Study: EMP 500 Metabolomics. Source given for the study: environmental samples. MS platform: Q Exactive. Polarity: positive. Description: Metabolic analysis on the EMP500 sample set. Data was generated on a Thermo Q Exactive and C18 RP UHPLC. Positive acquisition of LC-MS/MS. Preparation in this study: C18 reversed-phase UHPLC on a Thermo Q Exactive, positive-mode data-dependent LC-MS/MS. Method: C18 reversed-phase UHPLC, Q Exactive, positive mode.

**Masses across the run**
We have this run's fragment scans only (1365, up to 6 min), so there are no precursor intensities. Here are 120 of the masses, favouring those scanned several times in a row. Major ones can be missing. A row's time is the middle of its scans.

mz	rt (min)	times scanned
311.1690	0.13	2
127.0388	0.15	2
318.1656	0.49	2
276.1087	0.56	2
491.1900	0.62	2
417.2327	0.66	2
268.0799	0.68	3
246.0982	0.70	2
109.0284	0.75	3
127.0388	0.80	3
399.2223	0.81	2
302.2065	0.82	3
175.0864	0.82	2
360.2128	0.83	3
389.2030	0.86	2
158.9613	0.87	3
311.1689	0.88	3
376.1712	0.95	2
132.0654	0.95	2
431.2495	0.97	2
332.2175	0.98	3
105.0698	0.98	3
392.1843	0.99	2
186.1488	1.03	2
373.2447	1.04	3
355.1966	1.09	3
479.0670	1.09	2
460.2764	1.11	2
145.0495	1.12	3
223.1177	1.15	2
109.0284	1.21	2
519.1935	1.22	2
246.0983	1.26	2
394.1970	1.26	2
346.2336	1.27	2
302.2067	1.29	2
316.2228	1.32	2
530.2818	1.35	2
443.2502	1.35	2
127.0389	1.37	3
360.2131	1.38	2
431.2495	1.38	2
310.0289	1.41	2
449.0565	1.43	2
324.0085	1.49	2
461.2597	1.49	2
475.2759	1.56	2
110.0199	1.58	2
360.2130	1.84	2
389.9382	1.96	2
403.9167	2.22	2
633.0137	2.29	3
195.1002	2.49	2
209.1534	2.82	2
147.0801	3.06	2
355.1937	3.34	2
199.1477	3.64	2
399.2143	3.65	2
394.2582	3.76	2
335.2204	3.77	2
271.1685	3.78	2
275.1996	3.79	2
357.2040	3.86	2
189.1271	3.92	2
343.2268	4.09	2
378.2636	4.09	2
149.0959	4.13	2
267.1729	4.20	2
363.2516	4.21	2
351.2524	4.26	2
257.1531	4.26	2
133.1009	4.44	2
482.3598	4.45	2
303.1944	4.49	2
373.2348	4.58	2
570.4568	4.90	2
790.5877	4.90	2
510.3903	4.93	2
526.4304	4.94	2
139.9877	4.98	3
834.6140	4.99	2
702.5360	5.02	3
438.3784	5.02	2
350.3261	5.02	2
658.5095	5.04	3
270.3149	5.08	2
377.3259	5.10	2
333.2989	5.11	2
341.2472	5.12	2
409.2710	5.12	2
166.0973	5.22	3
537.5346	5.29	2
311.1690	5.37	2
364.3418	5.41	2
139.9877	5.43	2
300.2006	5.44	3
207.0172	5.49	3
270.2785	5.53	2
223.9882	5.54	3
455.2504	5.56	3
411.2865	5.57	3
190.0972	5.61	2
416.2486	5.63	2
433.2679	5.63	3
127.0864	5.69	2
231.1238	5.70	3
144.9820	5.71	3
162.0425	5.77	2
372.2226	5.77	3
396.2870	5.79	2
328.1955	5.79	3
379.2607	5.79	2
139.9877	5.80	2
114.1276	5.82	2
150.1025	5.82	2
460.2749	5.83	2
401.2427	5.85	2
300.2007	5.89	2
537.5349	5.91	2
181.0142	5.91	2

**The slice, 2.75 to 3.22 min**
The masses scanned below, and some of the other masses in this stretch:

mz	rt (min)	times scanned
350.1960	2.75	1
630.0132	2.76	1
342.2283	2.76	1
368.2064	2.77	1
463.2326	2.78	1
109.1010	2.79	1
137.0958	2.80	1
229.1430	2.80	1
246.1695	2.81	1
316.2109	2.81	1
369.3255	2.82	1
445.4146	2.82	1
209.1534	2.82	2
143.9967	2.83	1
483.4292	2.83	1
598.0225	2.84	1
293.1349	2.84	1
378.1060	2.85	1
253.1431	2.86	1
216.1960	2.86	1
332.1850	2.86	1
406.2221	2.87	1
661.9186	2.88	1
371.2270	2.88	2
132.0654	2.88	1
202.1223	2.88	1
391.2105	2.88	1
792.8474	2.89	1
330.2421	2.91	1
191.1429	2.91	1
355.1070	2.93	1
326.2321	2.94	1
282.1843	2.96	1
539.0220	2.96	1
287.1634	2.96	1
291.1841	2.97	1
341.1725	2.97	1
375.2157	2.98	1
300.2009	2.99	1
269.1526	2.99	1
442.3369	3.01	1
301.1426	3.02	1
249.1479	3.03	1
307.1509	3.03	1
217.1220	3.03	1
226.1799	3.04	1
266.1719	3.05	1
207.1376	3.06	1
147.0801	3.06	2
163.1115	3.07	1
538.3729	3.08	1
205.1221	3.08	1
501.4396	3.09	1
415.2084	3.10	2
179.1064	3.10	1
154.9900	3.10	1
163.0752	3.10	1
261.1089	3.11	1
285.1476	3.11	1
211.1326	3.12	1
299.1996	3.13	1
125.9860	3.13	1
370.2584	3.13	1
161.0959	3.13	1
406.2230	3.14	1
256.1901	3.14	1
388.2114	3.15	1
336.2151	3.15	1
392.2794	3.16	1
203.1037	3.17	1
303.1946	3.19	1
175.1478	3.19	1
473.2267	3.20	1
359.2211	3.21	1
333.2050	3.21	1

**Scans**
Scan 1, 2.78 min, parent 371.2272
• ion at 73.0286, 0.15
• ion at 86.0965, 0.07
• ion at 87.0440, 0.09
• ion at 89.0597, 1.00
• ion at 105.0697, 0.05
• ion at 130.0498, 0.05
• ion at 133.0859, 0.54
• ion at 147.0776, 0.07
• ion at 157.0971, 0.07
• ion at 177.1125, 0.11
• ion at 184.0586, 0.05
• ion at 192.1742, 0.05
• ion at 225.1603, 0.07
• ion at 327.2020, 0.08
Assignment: Tentative composition C16H35O9+. Another ion of the same compound would help confirm this. Estimated probability 0.74.
Fragment ions: 327.2020 C14H31O8+ (loss of C2H4O); 177.1125 C8H17O4+; 133.0859 C6H13O3+; 105.0697 C8H9+; 89.0597 C4H9O2+; 87.0440 C4H7O2+; 73.0286 C3H5O2+

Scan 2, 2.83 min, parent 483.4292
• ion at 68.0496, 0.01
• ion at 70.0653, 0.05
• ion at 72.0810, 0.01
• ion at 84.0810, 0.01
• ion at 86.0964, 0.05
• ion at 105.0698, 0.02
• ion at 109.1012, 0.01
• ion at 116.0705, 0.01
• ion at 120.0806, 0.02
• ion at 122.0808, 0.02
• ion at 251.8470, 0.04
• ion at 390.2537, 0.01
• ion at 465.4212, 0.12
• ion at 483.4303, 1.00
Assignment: Tentative composition C32H55N2O+. Estimated probability 0.81.
Fragment ions: 483.4303 precursor; 465.4212 C32H53N2+ (loss of H2O); 120.0806 C8H10N+; 109.1012 C8H13+; 105.0698 C8H9+; 86.0964 C5H12N+; 84.0810 C5H10N+; 72.0810 C4H10N+; 70.0653 C4H8N+; 68.0496 C4H6N+
Possible structures for C32H54N2O [M+H]+ (probability): arenosclerin A, OC1C=CC=CCCCCCCC2CN3CCC=CCCCCCCC4CC(CN(C1)C4)C2CC3, p=26%; arenosclerin E, OC1C=CC=CC=CCCC2CN3CCCCCCCCCCCCC4CC(CN(C1)C4)C2CC3, p=12%; something else, p=62%

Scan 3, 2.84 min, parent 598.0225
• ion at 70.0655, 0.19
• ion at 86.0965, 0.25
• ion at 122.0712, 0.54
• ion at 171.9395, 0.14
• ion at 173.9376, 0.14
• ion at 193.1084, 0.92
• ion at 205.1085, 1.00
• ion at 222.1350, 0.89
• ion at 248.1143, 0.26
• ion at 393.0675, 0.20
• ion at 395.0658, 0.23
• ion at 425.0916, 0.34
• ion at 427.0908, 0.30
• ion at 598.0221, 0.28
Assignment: Fragments with one fitting formula: 86.0965 C5H12N+, 70.0655 C4H8N+. Often a marker: 86.0965 (leucine or isoleucine immonium), 70.0655 (proline immonium); isomers are possible.

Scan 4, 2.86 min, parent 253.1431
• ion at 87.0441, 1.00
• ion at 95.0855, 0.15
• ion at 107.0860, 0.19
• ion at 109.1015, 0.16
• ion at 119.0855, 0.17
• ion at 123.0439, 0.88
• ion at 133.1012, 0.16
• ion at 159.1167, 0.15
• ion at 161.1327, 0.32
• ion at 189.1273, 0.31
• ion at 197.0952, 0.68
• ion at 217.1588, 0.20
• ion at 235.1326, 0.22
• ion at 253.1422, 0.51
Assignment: Ion C14H21O4+, likely [M+H]+ of C14H20O4; structure open. Estimated probability 0.84.
Fragment ions: 253.1422 precursor; 235.1326 C14H19O3+ (loss of H2O); 189.1273 C13H17O+ (loss of CH2O2 + H2O); 161.1327 C12H17+ (loss of C2H4O4); 159.1167 C12H15+ (loss of C2H6O4); 133.1012 C10H13+; 123.0439 C7H7O2+; 119.0855 C9H11+; 109.1015 C8H13+; 107.0860 C8H11+; 95.0855 C7H11+; 87.0441 C4H7O2+

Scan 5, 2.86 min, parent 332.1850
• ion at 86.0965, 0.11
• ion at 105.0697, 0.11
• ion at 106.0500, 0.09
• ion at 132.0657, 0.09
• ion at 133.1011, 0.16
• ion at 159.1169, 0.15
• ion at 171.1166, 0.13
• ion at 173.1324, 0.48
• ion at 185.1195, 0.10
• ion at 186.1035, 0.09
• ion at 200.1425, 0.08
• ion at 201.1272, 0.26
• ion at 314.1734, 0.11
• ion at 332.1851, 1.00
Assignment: Ion formula C19H26NO4+; adduct and structure open. Estimated probability 1.00.
Fragment ions: 332.1851 precursor; 314.1734 C19H24NO3+ (loss of H2O); 201.1272 C14H17O+; 200.1425 C14H18N+; 186.1035 C13H14O+•; 185.1195 C13H15N+•; 173.1324 C13H17+; 171.1166 C13H15+; 159.1169 C12H15+; 133.1011 C10H13+; 132.0657 C5H10NO3+; 106.0500 C3H8NO3+; 105.0697 C8H9+; 86.0965 C5H12N+

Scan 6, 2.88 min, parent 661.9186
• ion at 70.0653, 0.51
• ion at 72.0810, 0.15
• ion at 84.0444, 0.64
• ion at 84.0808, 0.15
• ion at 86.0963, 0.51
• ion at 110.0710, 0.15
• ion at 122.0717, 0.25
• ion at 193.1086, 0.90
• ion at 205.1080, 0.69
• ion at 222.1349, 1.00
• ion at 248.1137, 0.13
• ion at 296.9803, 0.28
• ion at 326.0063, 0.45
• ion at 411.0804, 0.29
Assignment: Fragments with one fitting formula: 110.0710 C5H8N3+, 86.0963 C5H12N+, 84.0808 C5H10N+, 84.0444 C4H6NO+, 72.0810 C4H10N+, 70.0653 C4H8N+. Often a marker: 110.0710 (histidine immonium), 86.0963 (leucine or isoleucine immonium), 84.0808 (lysine or pipecolate immonium); isomers are possible.

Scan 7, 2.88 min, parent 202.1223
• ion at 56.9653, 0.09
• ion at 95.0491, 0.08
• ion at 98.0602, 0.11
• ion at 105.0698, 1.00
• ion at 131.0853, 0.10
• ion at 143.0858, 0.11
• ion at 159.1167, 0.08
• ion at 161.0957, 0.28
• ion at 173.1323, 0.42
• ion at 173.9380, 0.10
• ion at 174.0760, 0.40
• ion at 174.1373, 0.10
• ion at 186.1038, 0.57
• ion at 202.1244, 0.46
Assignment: Ion formula C13H16NO+; adduct and structure open. Estimated probability 0.91.
Fragment ions: 202.1244 precursor; 186.1038 C13H14O+•; 161.0957 C11H13O+ (loss of C2H3N); 159.1167 C12H15+ (loss of HNCO); 143.0858 C11H11+ (loss of C2H5NO); 131.0853 C10H11+ (loss of C3H5NO); 105.0698 C8H9+ (loss of C5H7NO); 98.0602 C5H8NO+; 95.0491 C6H7O+

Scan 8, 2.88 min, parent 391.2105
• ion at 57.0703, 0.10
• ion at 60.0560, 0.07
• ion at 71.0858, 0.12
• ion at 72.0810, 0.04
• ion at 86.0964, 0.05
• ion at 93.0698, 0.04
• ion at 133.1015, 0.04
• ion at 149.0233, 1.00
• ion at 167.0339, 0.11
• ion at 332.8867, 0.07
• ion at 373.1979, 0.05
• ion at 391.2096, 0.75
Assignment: Ion C20H32NaO6+, likely [M+Na]+ of C20H32O6; structure open. Estimated probability 0.93.
Fragment ions: 391.2096 precursor; 373.1979 C20H30NaO5+ (loss of H2O); 167.0339 C8H7O4+; 149.0233 C8H5O3+; 133.1015 C10H13+; 93.0698 C7H9+; 71.0858 C5H11+; 57.0703 C4H9+

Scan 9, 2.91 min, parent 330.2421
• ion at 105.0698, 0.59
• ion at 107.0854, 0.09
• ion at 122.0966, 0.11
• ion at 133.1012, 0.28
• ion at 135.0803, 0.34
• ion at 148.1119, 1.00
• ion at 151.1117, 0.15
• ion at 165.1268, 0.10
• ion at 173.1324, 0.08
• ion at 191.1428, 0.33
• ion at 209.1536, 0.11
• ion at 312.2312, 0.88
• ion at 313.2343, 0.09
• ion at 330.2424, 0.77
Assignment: Ion C21H32NO2+, likely [M+H]+ of C21H31NO2; structure open. Estimated probability 0.91.
Fragment ions: 330.2424 precursor; 312.2312 C21H30NO+ (loss of H2O); 209.1536 C13H21O2+; 191.1428 C13H19O+; 173.1324 C13H17+; 165.1268 C11H17O+; 151.1117 C10H15O+; 148.1119 C10H14N+; 135.0803 C9H11O+; 133.1012 C10H13+; 122.0966 C8H12N+; 107.0854 C8H11+; 105.0698 C8H9+

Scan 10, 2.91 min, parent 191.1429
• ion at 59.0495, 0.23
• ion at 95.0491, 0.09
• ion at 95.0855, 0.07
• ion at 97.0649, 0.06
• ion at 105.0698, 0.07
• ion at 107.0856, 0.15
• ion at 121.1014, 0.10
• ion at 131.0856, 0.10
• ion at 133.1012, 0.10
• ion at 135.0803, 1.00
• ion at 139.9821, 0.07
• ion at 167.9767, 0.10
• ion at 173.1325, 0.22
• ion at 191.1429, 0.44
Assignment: Ion formula C13H19O+; adduct and structure open. Estimated probability 1.00.
Fragment ions: 191.1429 precursor; 173.1325 C13H17+ (loss of H2O); 135.0803 C9H11O+ (loss of C4H8); 133.1012 C10H13+ (loss of C3H6O); 131.0856 C10H11+ (loss of C3H8O); 121.1014 C9H13+ (loss of C4H6O); 107.0856 C8H11+ (loss of C5H8O); 105.0698 C8H9+ (loss of C5H10O); 97.0649 C6H9O+ (loss of C7H10); 95.0855 C7H11+ (loss of C6H8O); 95.0491 C6H7O+ (loss of C7H12); 59.0495 C3H7O+

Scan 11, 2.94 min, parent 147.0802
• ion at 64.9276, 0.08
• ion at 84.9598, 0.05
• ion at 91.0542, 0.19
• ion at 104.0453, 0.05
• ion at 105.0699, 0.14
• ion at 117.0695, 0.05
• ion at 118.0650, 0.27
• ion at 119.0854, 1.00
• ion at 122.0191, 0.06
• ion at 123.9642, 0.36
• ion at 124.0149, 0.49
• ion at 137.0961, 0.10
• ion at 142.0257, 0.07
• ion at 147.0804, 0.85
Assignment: Ion formula C10H11O+; adduct and structure open. Estimated probability 1.00.
Fragment ions: 147.0804 precursor; 119.0854 C9H11+ (loss of CO); 117.0695 C9H9+ (loss of CH2O); 105.0699 C8H9+ (loss of C2H2O); 91.0542 C7H7+ (loss of C3H4O)
Possible structures for C10H12O2 [M+H-H2O]+ (probability): 4-Isopropylbenzoic acid, CC(C)c1ccc(C(=O)O)cc1, p=5%; Thymoquinone, CC1=CC(=O)C(C(C)C)=CC1=O, p=3%; 2,4,6-trimethylbenzoic acid, Cc1cc(C)c(C(=O)O)c(C)c1, p=3%; something else, p=89%

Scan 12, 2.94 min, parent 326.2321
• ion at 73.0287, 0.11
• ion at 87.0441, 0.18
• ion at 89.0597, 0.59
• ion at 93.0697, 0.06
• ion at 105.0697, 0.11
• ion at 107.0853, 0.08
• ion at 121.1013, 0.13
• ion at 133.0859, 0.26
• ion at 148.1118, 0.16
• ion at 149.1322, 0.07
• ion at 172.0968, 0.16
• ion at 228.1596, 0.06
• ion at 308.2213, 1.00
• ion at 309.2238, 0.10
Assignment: Ion formula C18H32NO4+; adduct and structure open. Estimated probability 1.00.
Fragment ions: 308.2213 C18H30NO3+ (loss of H2O); 228.1596 C12H22NO3+ (loss of C6H10O); 172.0968 C8H14NO3+; 149.1322 C11H17+; 148.1118 C10H14N+; 121.1013 C9H13+; 107.0853 C8H11+; 105.0697 C8H9+; 93.0697 C7H9+; 87.0441 C4H7O2+; 73.0287 C3H5O2+

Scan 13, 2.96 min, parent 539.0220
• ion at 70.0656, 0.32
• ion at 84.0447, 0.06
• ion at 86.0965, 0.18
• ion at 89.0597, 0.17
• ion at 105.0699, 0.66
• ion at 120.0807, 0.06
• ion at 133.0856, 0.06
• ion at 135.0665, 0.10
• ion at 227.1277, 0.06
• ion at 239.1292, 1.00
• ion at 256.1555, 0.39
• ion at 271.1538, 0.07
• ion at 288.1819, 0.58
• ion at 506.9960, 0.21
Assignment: Losses from the precursor: CH4O to 506.9960. Fragments with one fitting formula: 120.0807 C8H10N+, 105.0699 C8H9+, 89.0597 C4H9O2+, 86.0965 C5H12N+, 84.0447 C4H6NO+, 70.0656 C4H8N+. Often a marker: 89.0597 (polyethylene glycol unit), 86.0965 (leucine or isoleucine immonium), 70.0656 (proline immonium); isomers are possible.

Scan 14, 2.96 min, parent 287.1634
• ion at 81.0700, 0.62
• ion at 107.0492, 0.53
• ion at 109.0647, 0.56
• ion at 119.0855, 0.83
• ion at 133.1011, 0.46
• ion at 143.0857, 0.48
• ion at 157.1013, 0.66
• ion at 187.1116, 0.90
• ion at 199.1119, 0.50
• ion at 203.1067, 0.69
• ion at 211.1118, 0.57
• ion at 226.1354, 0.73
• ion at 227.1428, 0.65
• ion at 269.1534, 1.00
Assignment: Ion formula C18H23O3+; adduct and structure open. Estimated probability 1.00.
Fragment ions: 269.1534 C18H21O2+ (loss of H2O); 227.1428 C16H19O+ (loss of C2H4O2); 226.1354 C16H18O+•; 211.1118 C15H15O+ (loss of C3H8O2); 203.1067 C13H15O2+ (loss of C5H8O); 199.1119 C14H15O+ (loss of C4H8O2); 187.1116 C13H15O+; 157.1013 C12H13+; 143.0857 C11H11+; 133.1011 C10H13+; 119.0855 C9H11+; 109.0647 C7H9O+; 107.0492 C7H7O+; 81.0700 C6H9+

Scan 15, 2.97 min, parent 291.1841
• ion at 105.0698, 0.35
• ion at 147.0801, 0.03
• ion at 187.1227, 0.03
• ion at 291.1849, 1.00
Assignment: Ion formula C20H23N2+; adduct and structure open. Estimated probability 0.99.
Fragment ions: 291.1849 precursor; 187.1227 C12H15N2+; 105.0698 C8H9+
Possible structures for C20H22N2 [M+H]+ (probability): 4-phenyl-1-(2-phenylethyl)piperidine-4-carbonitrile, N#CC1(c2ccccc2)CCN(CCc2ccccc2)CC1, p=16%; something else, p=84%

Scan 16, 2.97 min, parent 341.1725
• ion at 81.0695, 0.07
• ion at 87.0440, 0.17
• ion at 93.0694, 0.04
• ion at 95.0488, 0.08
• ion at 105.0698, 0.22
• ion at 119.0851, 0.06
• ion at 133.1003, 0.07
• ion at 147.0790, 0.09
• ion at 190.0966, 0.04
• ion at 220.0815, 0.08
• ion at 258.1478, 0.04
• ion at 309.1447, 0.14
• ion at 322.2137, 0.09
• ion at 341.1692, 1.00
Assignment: Fragments with one fitting formula: 133.1003 C10H13+, 119.0851 C9H11+, 105.0698 C8H9+, 93.0694 C7H9+, 87.0440 C4H7O2+, 81.0695 C6H9+.

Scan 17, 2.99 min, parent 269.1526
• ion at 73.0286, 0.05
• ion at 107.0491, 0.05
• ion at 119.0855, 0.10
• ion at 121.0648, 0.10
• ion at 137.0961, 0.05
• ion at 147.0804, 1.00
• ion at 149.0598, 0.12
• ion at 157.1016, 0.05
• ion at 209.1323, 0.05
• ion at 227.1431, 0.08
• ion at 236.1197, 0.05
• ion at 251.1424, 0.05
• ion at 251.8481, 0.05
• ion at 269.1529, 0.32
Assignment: Ion formula C18H21O2+; adduct and structure open. Estimated probability 0.99.
Fragment ions: 269.1529 precursor; 251.1424 C18H19O+ (loss of H2O); 227.1431 C16H19O+ (loss of C2H2O); 209.1323 C16H17+ (loss of C2H4O2); 157.1016 C12H13+; 149.0598 C9H9O2+; 147.0804 C10H11O+; 137.0961 C9H13O+; 121.0648 C8H9O+; 119.0855 C9H11+; 107.0491 C7H7O+; 73.0286 C3H5O2+

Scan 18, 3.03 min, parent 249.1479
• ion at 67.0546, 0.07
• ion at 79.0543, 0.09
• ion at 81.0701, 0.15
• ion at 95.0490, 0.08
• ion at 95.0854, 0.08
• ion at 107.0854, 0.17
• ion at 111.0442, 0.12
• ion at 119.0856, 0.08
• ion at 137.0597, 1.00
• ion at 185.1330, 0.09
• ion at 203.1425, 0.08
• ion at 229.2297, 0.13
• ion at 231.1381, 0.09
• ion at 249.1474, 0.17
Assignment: Ion C15H21O3+, likely [M+H]+ of C15H20O3; structure open. Estimated probability 0.78.
Fragment ions: 249.1474 precursor; 231.1381 C15H19O2+ (loss of H2O); 203.1425 C14H19O+ (loss of CH2O2); 185.1330 C14H17+ (loss of CH2O2 + H2O); 137.0597 C8H9O2+; 119.0856 C9H11+; 111.0442 C6H7O2+; 107.0854 C8H11+; 95.0854 C7H11+; 95.0490 C6H7O+; 81.0701 C6H9+; 79.0543 C6H7+; 67.0546 C5H7+

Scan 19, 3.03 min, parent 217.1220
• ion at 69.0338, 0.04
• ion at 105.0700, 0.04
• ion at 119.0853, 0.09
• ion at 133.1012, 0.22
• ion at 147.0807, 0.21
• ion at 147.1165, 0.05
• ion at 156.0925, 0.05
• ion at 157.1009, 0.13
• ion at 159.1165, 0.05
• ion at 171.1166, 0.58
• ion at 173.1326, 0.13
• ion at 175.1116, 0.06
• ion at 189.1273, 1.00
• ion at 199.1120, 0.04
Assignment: Ion formula C14H17O2+; adduct and structure open. Estimated probability 1.00.
Fragment ions: 199.1120 C14H15O+ (loss of H2O); 189.1273 C13H17O+ (loss of CO); 175.1116 C12H15O+ (loss of C2H2O); 173.1326 C13H17+ (loss of CO2); 171.1166 C13H15+ (loss of CH2O2); 159.1165 C12H15+ (loss of C2H2O2); 157.1009 C12H13+ (loss of C2H4O2); 147.1165 C11H15+ (loss of C3H2O2); 147.0807 C10H11O+ (loss of C4H6O); 133.1012 C10H13+ (loss of C4H4O2); 119.0853 C9H11+ (loss of C5H6O2); 105.0700 C8H9+; 69.0338 C4H5O+

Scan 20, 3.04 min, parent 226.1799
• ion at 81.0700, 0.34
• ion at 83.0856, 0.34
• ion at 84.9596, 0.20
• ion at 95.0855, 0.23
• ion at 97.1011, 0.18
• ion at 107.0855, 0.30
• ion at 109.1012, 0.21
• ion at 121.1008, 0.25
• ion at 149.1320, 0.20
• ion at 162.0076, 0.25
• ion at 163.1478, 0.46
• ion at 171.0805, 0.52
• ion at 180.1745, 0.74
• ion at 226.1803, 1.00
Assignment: Ion formula C13H24NO2+; adduct and structure open. Estimated probability 0.98.
Fragment ions: 226.1803 precursor; 180.1745 C12H22N+ (loss of CH2O2); 163.1478 C12H19+ (loss of CH5NO2); 149.1320 C11H17+ (loss of C2H7NO2); 121.1008 C9H13+; 109.1012 C8H13+; 107.0855 C8H11+; 97.1011 C7H13+; 95.0855 C7H11+; 83.0856 C6H11+; 81.0700 C6H9+

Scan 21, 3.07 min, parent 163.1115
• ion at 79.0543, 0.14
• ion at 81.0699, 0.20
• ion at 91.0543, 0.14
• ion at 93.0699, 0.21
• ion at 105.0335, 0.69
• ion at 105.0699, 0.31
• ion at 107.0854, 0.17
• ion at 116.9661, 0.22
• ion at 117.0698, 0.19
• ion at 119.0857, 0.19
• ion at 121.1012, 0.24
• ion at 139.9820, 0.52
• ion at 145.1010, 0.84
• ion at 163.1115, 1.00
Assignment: Ion formula C11H15O+; adduct and structure open. Estimated probability 0.99.
Fragment ions: 163.1115 precursor; 145.1010 C11H13+ (loss of H2O); 121.1012 C9H13+ (loss of C2H2O); 119.0857 C9H11+ (loss of C2H4O); 117.0698 C9H9+ (loss of C2H6O); 107.0854 C8H11+ (loss of C3H4O); 105.0699 C8H9+ (loss of C3H6O); 105.0335 C7H5O+ (loss of C4H10); 93.0699 C7H9+ (loss of C4H6O); 91.0543 C7H7+ (loss of C4H8O); 81.0699 C6H9+ (loss of C5H6O); 79.0543 C6H7+ (loss of C5H8O)

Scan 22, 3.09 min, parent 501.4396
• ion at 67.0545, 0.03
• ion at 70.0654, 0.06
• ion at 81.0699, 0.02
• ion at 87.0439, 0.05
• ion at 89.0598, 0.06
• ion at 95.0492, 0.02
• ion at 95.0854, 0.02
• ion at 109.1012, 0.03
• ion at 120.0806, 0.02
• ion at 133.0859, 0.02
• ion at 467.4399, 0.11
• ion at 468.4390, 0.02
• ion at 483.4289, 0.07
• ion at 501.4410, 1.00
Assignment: Ion formula C32H57N2O2+; adduct and structure open. Estimated probability 0.94.
Fragment ions: 501.4410 precursor; 483.4289 C32H55N2O+ (loss of H2O); 120.0806 C8H10N+; 109.1012 C8H13+; 95.0854 C7H11+; 95.0492 C6H7O+; 87.0439 C4H7O2+; 81.0699 C6H9+; 70.0654 C4H8N+; 67.0545 C5H7+

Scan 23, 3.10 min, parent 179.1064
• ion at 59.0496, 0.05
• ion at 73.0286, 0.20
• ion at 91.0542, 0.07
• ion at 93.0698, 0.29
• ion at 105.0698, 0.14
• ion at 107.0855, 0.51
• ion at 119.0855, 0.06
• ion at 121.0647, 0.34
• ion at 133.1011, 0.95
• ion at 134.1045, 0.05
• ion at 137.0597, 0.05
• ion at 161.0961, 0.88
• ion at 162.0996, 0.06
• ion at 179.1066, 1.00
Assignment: Ion formula C11H15O2+; adduct and structure open. Estimated probability 1.00.
Fragment ions: 179.1066 precursor; 161.0961 C11H13O+ (loss of H2O); 137.0597 C8H9O2+ (loss of C3H6); 133.1011 C10H13+ (loss of CH2O2); 121.0647 C8H9O+ (loss of C3H6O); 119.0855 C9H11+ (loss of C2H4O2); 107.0855 C8H11+ (loss of C3H4O2); 105.0698 C8H9+ (loss of C3H6O2); 93.0698 C7H9+ (loss of C4H6O2); 91.0542 C7H7+ (loss of C4H8O2); 73.0286 C3H5O2+; 59.0496 C3H7O+

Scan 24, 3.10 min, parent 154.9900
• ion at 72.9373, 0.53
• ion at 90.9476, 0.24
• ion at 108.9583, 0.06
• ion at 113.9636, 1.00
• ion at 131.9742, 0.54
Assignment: Likely inorganic or metal-containing ion. Estimated probability 0.80.

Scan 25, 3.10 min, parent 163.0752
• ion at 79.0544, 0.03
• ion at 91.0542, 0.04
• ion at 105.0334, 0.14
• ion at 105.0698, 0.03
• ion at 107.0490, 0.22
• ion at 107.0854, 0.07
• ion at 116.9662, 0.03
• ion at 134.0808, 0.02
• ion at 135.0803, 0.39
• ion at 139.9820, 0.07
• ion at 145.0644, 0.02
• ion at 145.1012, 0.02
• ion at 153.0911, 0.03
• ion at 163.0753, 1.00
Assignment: Ion formula C10H11O2+; adduct and structure open. Estimated probability 1.00.
Fragment ions: 163.0753 precursor; 145.0644 C10H9O+ (loss of H2O); 135.0803 C9H11O+ (loss of CO); 107.0854 C8H11+ (loss of C2O2); 107.0490 C7H7O+ (loss of C3H4O); 105.0698 C8H9+ (loss of C2H2O2); 105.0334 C7H5O+ (loss of C3H6O); 91.0542 C7H7+ (loss of C3H4O2); 79.0544 C6H7+ (loss of C4H4O2)

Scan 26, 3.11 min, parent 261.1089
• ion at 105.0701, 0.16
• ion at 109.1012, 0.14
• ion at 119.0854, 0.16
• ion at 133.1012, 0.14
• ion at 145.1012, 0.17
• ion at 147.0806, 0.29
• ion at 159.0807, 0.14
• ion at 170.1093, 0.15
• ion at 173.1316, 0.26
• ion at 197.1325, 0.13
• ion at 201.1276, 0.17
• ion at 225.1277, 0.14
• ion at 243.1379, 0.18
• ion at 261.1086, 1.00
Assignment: Fragments with one fitting formula: 145.1012 C11H13+, 133.1012 C10H13+, 119.0854 C9H11+, 109.1012 C8H13+, 105.0701 C8H9+.

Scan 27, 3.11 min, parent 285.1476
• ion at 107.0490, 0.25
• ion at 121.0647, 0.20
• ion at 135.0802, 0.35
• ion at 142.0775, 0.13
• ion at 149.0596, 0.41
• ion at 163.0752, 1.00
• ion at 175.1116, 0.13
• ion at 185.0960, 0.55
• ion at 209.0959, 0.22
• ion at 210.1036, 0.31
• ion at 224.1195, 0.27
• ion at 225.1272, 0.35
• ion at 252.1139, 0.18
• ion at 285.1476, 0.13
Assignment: Ion formula C18H21O3+; adduct and structure open. Estimated probability 0.99.
Fragment ions: 285.1476 precursor; 252.1139 C17H16O2+•; 225.1272 C16H17O+ (loss of C2H4O2); 224.1195 C16H16O+•; 210.1036 C15H14O+•; 209.0959 C15H13O+ (loss of C3H8O2); 185.0960 C13H13O+; 175.1116 C12H15O+; 163.0752 C10H11O2+; 149.0596 C9H9O2+; 142.0775 C11H10+•; 135.0802 C9H11O+; 121.0647 C8H9O+; 107.0490 C7H7O+

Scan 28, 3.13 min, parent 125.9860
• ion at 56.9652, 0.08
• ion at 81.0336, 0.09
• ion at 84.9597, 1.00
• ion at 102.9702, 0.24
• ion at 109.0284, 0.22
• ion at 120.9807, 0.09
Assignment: Probably not a sample metabolite as such: calcium adduct ion, CaC3H4NO2+. Estimated probability 0.65.

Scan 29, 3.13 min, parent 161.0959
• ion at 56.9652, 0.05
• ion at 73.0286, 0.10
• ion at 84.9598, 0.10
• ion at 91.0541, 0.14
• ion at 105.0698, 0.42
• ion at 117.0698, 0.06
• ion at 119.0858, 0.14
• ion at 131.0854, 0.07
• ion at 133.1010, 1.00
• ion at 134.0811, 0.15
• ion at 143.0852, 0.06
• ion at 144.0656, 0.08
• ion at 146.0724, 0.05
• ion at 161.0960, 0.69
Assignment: Ion formula C11H13O+; adduct and structure open. Estimated probability 1.00.
Fragment ions: 161.0960 precursor; 143.0852 C11H11+ (loss of H2O); 133.1010 C10H13+ (loss of CO); 131.0854 C10H11+ (loss of CH2O); 119.0858 C9H11+ (loss of C2H2O); 117.0698 C9H9+ (loss of C2H4O); 105.0698 C8H9+ (loss of C3H4O); 91.0541 C7H7+ (loss of C4H6O)

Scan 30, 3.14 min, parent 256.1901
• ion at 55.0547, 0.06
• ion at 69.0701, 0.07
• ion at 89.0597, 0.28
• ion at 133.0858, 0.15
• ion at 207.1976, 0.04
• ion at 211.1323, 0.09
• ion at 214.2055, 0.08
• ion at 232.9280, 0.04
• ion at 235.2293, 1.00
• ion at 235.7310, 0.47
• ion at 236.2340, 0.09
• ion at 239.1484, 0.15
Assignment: Fragments with one fitting formula: 89.0597 C4H9O2+, 69.0701 C5H9+, 55.0547 C4H7+. Often a marker: 89.0597 (polyethylene glycol unit); isomers are possible.

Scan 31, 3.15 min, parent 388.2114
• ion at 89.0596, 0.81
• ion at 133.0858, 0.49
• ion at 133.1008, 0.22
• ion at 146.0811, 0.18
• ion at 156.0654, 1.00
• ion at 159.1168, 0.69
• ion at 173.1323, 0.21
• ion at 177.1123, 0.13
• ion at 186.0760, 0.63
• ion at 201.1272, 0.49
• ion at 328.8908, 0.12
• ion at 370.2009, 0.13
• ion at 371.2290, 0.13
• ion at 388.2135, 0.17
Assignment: Ion formula C22H30NO5+; adduct and structure open. Estimated probability 0.95.
Fragment ions: 388.2135 precursor; 370.2009 C22H28NO4+ (loss of H2O); 201.1272 C14H17O+; 186.0760 C8H12NO4+; 173.1323 C13H17+; 159.1168 C12H15+; 156.0654 C7H10NO3+; 146.0811 C6H12NO3+; 133.1008 C10H13+

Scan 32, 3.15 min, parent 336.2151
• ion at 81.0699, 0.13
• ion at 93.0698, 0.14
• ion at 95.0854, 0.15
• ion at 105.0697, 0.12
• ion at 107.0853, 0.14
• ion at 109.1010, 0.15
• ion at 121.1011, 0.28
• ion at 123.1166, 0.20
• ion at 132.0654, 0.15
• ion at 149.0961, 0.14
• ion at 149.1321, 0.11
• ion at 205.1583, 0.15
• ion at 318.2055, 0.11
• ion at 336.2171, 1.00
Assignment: Tentative composition C19H30NO4+. Estimated probability 0.70.
Fragment ions: 336.2171 precursor; 318.2055 C19H28NO3+ (loss of H2O); 205.1583 C14H21O+; 149.1321 C11H17+; 149.0961 C10H13O+; 132.0654 C5H10NO3+; 123.1166 C9H15+; 121.1011 C9H13+; 109.1010 C8H13+; 107.0853 C8H11+; 105.0697 C8H9+; 95.0854 C7H11+; 93.0698 C7H9+; 81.0699 C6H9+

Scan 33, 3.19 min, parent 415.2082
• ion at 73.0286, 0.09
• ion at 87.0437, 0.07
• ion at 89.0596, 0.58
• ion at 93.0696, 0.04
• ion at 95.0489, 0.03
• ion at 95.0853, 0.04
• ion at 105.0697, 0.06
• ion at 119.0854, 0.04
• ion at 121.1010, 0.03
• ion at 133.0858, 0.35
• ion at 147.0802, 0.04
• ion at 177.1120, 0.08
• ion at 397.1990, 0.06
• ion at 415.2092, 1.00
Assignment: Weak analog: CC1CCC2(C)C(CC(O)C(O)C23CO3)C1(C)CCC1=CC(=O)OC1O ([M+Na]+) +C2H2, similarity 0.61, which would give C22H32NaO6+. Ranked ion formulas (unconfirmed): C24H31O6+, score 0.45; C22H32NaO6+, score 0.30; C19H31N2O8+, score 0.15. Losses from the precursor: H2O to 397.1990. Fragments with one fitting formula: 121.1010 C9H13+, 119.0854 C9H11+, 105.0697 C8H9+, 95.0853 C7H11+, 93.0696 C7H9+, 89.0596 C4H9O2+, 87.0437 C4H7O2+, 73.0286 C3H5O2+. Often a marker: 89.0596 (polyethylene glycol unit); isomers are possible.

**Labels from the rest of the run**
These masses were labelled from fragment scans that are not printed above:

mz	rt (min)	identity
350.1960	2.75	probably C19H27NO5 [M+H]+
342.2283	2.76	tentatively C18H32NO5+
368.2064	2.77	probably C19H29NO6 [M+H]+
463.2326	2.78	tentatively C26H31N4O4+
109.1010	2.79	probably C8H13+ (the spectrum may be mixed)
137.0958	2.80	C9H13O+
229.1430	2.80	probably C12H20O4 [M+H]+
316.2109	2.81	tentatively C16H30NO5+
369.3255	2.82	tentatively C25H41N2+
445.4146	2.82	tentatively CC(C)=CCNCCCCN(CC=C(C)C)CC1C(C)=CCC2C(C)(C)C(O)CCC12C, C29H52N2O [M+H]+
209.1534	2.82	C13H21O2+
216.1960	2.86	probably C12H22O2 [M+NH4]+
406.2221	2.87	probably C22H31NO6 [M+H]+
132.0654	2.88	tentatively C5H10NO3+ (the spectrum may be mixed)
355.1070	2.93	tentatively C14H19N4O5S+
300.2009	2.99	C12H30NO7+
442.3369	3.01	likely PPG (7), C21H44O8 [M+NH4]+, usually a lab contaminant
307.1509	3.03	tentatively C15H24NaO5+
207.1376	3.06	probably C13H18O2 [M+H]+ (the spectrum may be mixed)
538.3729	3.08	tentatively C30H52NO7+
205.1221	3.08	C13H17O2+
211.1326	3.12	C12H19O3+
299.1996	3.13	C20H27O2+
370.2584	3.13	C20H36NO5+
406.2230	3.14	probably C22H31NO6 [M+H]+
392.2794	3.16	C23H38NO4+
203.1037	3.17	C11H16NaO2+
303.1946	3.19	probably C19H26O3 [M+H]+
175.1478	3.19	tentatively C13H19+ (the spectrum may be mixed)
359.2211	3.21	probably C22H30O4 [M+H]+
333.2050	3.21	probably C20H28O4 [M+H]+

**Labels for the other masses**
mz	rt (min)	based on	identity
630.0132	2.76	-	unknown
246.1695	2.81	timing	probably [M+NH4]+ of the molecule that gives 229.1430 (C12H20O4)
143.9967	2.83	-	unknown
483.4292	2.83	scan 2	tentatively C32H55N2O+
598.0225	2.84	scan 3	unknown
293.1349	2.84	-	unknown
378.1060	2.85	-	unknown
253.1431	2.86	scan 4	probably C14H20O4 [M+H]+
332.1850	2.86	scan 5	C19H26NO4+
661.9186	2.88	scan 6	unknown
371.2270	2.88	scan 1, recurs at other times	tentatively C16H35O9+ (perhaps background, or a peak's tail)
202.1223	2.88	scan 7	C13H16NO+
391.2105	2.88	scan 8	probably C20H32O6 [M+Na]+
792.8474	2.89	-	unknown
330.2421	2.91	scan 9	probably C21H31NO2 [M+H]+
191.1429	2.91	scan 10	C13H19O+
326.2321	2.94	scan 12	C18H32NO4+
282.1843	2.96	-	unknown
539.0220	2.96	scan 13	unknown
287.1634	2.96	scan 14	C18H23O3+
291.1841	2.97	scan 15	C20H23N2+
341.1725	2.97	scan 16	unknown
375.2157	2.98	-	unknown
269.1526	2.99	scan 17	C18H21O2+
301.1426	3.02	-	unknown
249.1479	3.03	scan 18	probably C15H20O3 [M+H]+
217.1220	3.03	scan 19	C14H17O2+
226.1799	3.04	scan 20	C13H24NO2+
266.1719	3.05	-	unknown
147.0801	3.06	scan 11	C10H11O+
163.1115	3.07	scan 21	C11H15O+
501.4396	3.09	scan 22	C32H57N2O2+
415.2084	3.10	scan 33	unknown
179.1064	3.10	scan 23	C11H15O2+
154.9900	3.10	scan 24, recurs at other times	probably an inorganic or metal-containing ion (perhaps background, or a peak's tail)
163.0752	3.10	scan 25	C10H11O2+
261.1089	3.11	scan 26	unknown
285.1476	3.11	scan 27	C18H21O3+
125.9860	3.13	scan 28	probably a calcium adduct ion
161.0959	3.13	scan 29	C11H13O+
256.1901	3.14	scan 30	unknown
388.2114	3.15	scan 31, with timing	probably [M+H-H2O]+ of the molecule that gives 406.2230 (C22H31NO6)
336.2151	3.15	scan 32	tentatively C19H30NO4+
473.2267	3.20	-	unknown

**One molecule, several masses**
- At 2.80 min, 2 masses probably come from one molecule, C12H20O4: 229.1430 [M+H]+ and 246.1695 [M+NH4]+.
- At 3.14 min, 2 masses probably come from one molecule, C22H31NO6: 406.2230 [M+H]+ and 388.2114 [M+H-H2O]+.